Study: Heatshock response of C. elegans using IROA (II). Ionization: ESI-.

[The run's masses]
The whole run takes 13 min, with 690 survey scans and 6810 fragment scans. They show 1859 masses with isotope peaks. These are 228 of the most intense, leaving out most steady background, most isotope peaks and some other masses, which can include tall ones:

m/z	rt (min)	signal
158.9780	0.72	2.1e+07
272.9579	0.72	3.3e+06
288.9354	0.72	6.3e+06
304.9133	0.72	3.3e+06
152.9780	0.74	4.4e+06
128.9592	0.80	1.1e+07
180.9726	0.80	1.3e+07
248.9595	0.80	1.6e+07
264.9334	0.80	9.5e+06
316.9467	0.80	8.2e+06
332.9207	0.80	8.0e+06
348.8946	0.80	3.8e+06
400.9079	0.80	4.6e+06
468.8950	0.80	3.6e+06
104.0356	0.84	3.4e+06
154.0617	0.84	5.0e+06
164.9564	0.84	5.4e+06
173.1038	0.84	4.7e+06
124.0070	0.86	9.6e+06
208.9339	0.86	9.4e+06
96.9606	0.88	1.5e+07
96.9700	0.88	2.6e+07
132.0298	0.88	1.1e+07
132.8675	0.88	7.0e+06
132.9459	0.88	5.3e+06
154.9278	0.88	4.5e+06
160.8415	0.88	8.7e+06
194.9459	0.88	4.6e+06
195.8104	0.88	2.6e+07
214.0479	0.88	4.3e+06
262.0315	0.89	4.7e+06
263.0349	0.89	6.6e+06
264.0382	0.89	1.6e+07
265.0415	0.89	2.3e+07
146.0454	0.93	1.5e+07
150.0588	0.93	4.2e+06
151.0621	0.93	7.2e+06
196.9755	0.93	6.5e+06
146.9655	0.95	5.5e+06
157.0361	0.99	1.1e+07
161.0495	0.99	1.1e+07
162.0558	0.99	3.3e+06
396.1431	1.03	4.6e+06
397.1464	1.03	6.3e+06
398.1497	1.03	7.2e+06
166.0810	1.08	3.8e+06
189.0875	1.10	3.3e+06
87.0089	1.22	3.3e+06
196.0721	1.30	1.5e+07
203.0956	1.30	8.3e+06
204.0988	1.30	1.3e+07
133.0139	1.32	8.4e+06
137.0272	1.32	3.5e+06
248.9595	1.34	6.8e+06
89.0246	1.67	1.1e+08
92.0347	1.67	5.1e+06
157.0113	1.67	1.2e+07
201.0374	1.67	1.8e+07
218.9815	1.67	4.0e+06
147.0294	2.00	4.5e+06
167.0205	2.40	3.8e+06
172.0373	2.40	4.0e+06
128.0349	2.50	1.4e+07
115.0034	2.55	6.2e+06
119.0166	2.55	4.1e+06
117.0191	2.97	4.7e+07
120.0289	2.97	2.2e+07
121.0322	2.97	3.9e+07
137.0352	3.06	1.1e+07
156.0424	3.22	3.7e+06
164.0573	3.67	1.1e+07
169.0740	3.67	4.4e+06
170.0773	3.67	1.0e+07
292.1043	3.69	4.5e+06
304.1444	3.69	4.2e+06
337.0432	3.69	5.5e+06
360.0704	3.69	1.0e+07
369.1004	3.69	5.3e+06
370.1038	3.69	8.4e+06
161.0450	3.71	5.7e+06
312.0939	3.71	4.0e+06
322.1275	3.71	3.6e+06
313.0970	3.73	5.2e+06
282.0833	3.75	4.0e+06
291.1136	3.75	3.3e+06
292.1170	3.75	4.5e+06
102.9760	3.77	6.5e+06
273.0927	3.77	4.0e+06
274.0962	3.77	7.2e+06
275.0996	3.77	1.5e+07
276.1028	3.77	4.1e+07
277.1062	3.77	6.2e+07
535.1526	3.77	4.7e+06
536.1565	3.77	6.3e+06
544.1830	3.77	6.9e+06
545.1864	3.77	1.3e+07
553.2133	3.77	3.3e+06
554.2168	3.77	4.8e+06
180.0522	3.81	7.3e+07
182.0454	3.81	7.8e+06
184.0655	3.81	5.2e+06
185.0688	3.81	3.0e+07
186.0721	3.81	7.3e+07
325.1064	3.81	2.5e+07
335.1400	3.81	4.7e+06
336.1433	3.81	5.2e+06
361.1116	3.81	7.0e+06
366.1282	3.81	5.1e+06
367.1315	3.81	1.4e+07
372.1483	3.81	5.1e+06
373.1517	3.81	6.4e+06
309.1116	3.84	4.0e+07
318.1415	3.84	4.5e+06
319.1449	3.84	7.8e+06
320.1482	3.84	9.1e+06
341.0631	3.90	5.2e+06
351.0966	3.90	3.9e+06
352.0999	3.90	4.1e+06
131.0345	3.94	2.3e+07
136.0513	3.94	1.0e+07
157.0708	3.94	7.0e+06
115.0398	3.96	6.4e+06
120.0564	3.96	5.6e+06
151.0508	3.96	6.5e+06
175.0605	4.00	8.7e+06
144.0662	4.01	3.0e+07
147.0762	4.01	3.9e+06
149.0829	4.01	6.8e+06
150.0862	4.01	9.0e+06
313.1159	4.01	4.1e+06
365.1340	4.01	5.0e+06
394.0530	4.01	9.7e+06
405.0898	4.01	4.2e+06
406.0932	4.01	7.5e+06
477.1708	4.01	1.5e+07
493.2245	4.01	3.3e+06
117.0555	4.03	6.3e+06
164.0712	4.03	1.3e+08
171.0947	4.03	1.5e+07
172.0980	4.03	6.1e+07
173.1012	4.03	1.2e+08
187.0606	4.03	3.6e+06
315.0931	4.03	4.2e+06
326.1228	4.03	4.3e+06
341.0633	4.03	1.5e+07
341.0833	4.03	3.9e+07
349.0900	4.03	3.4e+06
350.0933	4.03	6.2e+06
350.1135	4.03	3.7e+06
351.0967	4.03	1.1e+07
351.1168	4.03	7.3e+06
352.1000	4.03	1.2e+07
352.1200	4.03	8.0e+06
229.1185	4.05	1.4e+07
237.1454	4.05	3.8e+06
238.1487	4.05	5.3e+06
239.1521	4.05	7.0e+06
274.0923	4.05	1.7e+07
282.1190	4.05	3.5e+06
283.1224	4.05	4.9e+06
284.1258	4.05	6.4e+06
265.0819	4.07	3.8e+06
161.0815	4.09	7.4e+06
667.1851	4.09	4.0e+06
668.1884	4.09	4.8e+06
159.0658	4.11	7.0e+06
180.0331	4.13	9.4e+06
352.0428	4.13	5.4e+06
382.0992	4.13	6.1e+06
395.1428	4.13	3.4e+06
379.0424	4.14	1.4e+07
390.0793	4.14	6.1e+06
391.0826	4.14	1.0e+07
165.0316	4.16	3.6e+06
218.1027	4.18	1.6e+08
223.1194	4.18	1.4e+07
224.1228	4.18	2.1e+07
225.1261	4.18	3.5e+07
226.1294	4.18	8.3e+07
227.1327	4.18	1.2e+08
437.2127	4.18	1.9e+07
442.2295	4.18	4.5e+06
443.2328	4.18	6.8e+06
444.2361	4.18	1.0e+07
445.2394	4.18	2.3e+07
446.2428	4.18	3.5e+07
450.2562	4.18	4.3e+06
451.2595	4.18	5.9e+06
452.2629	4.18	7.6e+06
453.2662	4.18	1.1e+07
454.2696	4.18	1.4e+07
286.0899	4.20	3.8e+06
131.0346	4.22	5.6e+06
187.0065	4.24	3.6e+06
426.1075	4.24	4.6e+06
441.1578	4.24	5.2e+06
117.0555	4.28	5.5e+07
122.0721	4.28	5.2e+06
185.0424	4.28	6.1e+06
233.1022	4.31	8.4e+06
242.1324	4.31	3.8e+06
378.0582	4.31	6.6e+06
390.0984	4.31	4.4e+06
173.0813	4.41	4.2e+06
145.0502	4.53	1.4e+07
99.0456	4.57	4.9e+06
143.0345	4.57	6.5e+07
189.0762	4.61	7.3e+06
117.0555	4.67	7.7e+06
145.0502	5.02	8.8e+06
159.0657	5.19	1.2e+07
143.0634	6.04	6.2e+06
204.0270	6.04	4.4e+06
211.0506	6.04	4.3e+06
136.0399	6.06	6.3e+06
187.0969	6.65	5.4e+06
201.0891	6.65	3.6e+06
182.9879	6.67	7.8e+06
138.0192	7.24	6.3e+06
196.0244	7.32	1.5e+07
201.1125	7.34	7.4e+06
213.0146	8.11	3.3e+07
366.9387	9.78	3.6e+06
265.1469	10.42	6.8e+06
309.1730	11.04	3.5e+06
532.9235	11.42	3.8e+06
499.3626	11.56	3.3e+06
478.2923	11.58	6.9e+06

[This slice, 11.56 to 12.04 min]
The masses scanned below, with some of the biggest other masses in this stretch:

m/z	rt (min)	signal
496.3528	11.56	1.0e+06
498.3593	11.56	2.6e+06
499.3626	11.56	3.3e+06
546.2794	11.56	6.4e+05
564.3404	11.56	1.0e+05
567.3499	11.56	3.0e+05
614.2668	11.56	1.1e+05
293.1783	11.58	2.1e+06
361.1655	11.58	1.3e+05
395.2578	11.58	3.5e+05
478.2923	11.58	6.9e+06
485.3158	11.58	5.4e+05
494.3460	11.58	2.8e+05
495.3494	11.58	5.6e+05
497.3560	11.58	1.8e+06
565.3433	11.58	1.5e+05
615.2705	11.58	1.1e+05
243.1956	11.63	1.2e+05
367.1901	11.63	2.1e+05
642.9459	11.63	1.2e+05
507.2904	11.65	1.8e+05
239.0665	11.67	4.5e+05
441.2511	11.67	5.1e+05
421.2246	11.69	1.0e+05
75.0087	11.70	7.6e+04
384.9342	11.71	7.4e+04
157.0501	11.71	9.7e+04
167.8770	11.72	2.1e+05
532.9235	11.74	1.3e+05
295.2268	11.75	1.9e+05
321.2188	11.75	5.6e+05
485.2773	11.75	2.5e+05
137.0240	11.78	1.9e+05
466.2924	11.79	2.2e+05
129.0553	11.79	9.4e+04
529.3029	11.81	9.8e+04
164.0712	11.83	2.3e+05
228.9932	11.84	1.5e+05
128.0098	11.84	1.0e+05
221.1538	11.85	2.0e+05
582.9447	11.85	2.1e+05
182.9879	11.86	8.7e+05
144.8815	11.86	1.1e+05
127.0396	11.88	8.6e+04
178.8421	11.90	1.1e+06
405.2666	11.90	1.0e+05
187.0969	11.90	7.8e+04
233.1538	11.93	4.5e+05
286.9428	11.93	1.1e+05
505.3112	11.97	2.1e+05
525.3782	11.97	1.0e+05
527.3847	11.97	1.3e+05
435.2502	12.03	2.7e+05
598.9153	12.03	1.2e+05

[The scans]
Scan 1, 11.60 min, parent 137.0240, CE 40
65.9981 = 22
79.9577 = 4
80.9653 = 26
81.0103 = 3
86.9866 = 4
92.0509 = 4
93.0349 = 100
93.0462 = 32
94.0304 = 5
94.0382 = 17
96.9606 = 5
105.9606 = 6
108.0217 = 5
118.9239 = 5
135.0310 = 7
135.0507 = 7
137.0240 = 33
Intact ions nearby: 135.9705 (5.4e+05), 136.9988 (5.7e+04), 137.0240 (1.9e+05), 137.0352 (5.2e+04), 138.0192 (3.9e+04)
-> C7H5O3-; most likely C7H6O3 as [M-H]-. No structure assigned. Confidence 0.99. Class: Benzene and substituted derivatives.
Peaks: 93.0349: C6H5O- (loss of CO2); 137.0240: C7H5O3- (precursor)
Possible structures for C7H6O3 [M-H]- (probability): 29% Salicylic acid, O=C(O)c1ccccc1O; 24% 3-hydroxybenzoic acid, O=C(O)c1cccc(O)c1; 20% 4-Hydroxybenzoic acid, O=C(O)c1ccc(O)cc1; 3% 2-cyclopenta-2,4-dien-1-ylidene-2-hydroxyacetic acid, O=C(O)C(O)=C1C=CC=C1; 24% something else

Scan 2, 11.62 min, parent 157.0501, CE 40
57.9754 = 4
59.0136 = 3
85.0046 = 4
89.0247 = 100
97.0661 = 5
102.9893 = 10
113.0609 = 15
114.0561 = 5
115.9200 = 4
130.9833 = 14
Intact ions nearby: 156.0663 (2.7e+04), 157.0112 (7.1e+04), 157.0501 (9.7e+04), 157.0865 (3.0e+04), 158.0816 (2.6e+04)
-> Best ion formula, uncertain: C7H9O4-. Confidence 0.53. The spectrum may be mixed.
Peaks: 89.0247: C3H5O3- (loss of C4H4O); 113.0609: C6H9O2- (loss of CO2)

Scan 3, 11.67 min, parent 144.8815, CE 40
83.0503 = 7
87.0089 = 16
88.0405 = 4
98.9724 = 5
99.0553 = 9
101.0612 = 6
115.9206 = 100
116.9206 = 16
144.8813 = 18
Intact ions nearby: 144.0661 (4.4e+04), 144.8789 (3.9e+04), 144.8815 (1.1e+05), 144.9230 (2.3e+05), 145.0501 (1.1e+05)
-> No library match. Formula: undetermined. The spectrum may be mixed.

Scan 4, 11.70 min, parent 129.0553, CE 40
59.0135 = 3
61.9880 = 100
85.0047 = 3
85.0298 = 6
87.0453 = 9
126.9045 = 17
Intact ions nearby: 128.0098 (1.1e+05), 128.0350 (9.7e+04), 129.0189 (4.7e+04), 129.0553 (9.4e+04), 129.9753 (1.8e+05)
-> Ion formula C6H9O3-; adduct and structure open. Some main peaks are unassigned, so the spectrum may be mixed.

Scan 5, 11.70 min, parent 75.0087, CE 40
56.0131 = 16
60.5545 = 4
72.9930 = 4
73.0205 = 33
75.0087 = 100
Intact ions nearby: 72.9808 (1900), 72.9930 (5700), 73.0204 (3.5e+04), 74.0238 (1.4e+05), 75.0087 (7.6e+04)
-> Best ion formula, uncertain: C2H3O3-.

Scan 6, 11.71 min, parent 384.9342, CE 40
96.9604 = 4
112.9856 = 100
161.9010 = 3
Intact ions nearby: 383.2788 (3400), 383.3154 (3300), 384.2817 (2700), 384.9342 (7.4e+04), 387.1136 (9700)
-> Reads as inorganic or metal-containing ion. Confidence 0.65.

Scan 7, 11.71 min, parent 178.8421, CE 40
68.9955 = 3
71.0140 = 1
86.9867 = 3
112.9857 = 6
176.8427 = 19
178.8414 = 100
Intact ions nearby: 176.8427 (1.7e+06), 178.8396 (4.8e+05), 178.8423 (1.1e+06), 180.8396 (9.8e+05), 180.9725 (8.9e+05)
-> Reads as inorganic or metal-containing ion. Confidence 0.80.

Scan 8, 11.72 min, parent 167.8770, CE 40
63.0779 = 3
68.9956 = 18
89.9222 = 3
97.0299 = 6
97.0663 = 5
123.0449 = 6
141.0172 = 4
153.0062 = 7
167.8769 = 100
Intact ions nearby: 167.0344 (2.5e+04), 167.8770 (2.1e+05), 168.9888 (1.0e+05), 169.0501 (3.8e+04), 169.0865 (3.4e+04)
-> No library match. Formula: undetermined.

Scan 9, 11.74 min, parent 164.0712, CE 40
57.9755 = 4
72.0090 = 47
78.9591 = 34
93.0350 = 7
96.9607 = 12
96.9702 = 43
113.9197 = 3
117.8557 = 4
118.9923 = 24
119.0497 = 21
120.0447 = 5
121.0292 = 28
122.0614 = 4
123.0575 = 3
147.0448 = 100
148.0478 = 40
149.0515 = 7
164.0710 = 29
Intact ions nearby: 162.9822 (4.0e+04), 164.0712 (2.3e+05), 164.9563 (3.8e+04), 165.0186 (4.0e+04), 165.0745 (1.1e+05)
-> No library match. Formula: undetermined. Mass differences fit NH3 to 147.0448, CH3NO to 119.0497.

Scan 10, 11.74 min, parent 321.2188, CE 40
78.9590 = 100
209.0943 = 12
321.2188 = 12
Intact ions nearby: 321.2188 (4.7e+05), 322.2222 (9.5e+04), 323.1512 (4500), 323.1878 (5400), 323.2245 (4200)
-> C16H34O4P-; most likely C16H35O4P as [M-H]-. No structure assigned. Confidence 0.98.
Peaks: 78.9590: O3P-; 209.0943: C8H18O4P- (loss of C8H16); 321.2188: C16H34O4P- (precursor)

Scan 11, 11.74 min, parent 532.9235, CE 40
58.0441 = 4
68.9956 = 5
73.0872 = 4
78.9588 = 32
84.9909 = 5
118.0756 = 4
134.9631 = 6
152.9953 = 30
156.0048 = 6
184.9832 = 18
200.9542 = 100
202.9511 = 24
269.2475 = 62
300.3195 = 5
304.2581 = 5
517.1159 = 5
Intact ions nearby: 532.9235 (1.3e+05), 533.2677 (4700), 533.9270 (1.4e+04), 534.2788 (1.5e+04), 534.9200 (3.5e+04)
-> Reads as inorganic or metal-containing ion. Confidence 0.80.

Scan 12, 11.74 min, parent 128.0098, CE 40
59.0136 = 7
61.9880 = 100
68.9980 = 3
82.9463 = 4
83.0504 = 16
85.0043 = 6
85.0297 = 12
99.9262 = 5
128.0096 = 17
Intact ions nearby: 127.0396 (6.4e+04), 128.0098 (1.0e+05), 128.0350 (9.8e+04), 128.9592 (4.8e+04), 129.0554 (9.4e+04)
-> Ion formula C3H2N3O3-; adduct and structure open. Confidence 0.98.
Peaks: 85.0043: C2HN2O2- (loss of HNCO); 128.0096: C3H2N3O3- (precursor)

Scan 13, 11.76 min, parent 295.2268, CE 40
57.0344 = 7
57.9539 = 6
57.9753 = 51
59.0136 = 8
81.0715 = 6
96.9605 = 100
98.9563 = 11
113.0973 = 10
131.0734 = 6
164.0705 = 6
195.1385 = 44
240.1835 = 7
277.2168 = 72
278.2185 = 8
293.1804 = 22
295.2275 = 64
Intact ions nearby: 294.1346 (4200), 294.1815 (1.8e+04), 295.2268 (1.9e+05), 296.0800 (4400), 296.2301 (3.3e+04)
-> Ion formula C18H31O3-; adduct and structure open.

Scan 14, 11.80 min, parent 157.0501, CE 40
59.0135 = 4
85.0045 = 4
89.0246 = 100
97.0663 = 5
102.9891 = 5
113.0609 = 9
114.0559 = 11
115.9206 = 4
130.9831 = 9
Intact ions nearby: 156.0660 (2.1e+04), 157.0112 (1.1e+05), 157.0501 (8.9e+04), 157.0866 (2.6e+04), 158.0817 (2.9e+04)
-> Ion formula C7H9O4-; adduct and structure open. Confidence 0.99.
Peaks: 89.0246: C3H5O3- (loss of C4H4O); 113.0609: C6H9O2- (loss of CO2)

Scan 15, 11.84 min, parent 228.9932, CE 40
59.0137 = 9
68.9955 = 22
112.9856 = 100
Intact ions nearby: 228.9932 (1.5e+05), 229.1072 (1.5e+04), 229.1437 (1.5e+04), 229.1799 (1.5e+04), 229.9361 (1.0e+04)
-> Ion formula C4H3F6O4-; adduct and structure open. Confidence 0.99.
Peaks: 59.0137: C2H3O2- (loss of C2F6O2); 68.9955: CF3- (loss of C3H3F3O4); 112.9856: C2F3O2- (loss of C2H3F3O2)

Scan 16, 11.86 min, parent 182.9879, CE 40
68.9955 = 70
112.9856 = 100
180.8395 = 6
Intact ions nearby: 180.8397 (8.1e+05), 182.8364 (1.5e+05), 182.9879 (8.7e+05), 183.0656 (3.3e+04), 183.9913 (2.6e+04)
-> Ion formula C3HF6O2-; adduct and structure open. Confidence 0.99.
Peaks: 68.9955: CF3- (loss of C2HF3O2); 112.9856: C2F3O2- (loss of CHF3)

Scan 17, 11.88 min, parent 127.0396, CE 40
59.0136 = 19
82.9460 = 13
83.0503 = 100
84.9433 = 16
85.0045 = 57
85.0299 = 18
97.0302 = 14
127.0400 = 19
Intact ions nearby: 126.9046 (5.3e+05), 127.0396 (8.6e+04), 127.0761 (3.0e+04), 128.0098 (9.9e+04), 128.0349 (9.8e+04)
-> Ion formula C6H7O3-; adduct and structure open. Confidence 0.99.
Peaks: 59.0136: C2H3O2- (loss of C4H4O); 83.0503: C5H7O- (loss of CO2); 85.0299: C4H5O2- (loss of C2H2O); 97.0302: C5H5O2- (loss of CH2O); 127.0400: C6H7O3- (precursor)

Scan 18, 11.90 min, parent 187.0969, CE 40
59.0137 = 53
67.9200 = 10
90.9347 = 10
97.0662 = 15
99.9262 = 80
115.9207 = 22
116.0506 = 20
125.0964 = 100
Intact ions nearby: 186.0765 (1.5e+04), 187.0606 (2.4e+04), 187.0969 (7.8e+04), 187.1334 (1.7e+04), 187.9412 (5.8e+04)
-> Ion formula C9H15O4-; adduct and structure open. Confidence 1.00.
Peaks: 59.0137: C2H3O2- (loss of C7H12O2); 97.0662: C6H9O- (loss of C3H6O3); 125.0964: C8H13O- (loss of CH2O3)

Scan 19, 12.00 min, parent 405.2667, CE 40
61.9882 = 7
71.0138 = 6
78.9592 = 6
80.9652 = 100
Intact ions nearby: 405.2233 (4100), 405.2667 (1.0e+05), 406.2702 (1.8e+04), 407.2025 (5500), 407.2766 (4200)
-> C21H41O5S-; most likely C21H42O5S as [M-H]-. No structure assigned. Confidence 0.99. Class: Fatty Acyls.
Peaks: 71.0138: C3H3O2-; 80.9652: HO3S-
Possible structures for C21H42O5S [M-H]- (probability): 15% CCCCCCCCCCCCCCCCCCOC(=O)CCS(=O)(=O)O (in silico); 85% something else

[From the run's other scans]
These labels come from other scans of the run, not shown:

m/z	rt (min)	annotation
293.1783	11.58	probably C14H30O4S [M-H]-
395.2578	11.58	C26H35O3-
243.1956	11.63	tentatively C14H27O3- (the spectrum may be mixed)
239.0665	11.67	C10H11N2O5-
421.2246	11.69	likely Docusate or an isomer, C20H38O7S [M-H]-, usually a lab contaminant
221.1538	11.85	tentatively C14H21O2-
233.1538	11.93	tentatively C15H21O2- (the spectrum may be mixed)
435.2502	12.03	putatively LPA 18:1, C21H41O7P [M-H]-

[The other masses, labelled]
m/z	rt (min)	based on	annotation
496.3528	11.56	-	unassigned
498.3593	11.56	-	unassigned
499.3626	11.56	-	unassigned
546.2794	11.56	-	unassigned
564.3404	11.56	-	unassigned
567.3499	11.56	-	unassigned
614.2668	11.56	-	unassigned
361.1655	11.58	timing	probably [M-H+HCOONa]- of the molecule that gives 293.1783 (C14H30O4S)
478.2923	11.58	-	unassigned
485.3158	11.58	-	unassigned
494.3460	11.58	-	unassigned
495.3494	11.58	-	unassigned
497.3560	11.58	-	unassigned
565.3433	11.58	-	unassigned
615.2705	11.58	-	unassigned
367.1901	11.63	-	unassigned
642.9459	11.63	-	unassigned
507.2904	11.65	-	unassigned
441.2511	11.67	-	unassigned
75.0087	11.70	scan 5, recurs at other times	tentatively C2H3O3- (perhaps background, or a peak's tail)
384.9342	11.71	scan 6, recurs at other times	probably an inorganic or metal-containing ion (perhaps background, or a peak's tail)
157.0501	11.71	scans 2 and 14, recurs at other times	tentatively C7H9O4- (the spectrum may be mixed) (perhaps background, or a peak's tail)
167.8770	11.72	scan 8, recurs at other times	unassigned (perhaps background, or a peak's tail)
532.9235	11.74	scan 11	probably an inorganic or metal-containing ion
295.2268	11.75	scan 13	probably C18H31O3-
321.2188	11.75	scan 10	probably C16H35O4P [M-H]-
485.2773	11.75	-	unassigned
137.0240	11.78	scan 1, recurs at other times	probably C7H6O3 [M-H]- (perhaps background, or a peak's tail)
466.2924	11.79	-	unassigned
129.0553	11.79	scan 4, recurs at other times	probably C6H9O3- (the spectrum may be mixed) (perhaps background, or a peak's tail)
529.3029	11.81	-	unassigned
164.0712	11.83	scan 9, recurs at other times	unassigned (perhaps background, or a peak's tail)
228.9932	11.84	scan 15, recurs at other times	C4H3F6O4- (perhaps background, or a peak's tail)
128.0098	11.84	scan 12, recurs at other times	C3H2N3O3- (perhaps background, or a peak's tail)
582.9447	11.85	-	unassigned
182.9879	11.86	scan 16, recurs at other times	C3HF6O2- (perhaps background, or a peak's tail)
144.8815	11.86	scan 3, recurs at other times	unassigned (perhaps background, or a peak's tail)
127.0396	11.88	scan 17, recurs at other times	C6H7O3- (perhaps background, or a peak's tail)
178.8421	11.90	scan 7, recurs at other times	probably an inorganic or metal-containing ion (perhaps background, or a peak's tail)
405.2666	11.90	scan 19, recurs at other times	probably C21H42O5S [M-H]- (perhaps background, or a peak's tail)
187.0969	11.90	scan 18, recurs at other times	C9H15O4- (perhaps background, or a peak's tail)
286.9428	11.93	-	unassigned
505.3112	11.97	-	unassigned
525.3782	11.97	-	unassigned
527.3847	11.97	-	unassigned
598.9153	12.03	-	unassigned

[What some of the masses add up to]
- At 11.58 min, 2 masses probably come from one molecule, C14H30O4S: 293.1783 [M-H]- and 361.1655 [M-H+HCOONa]-.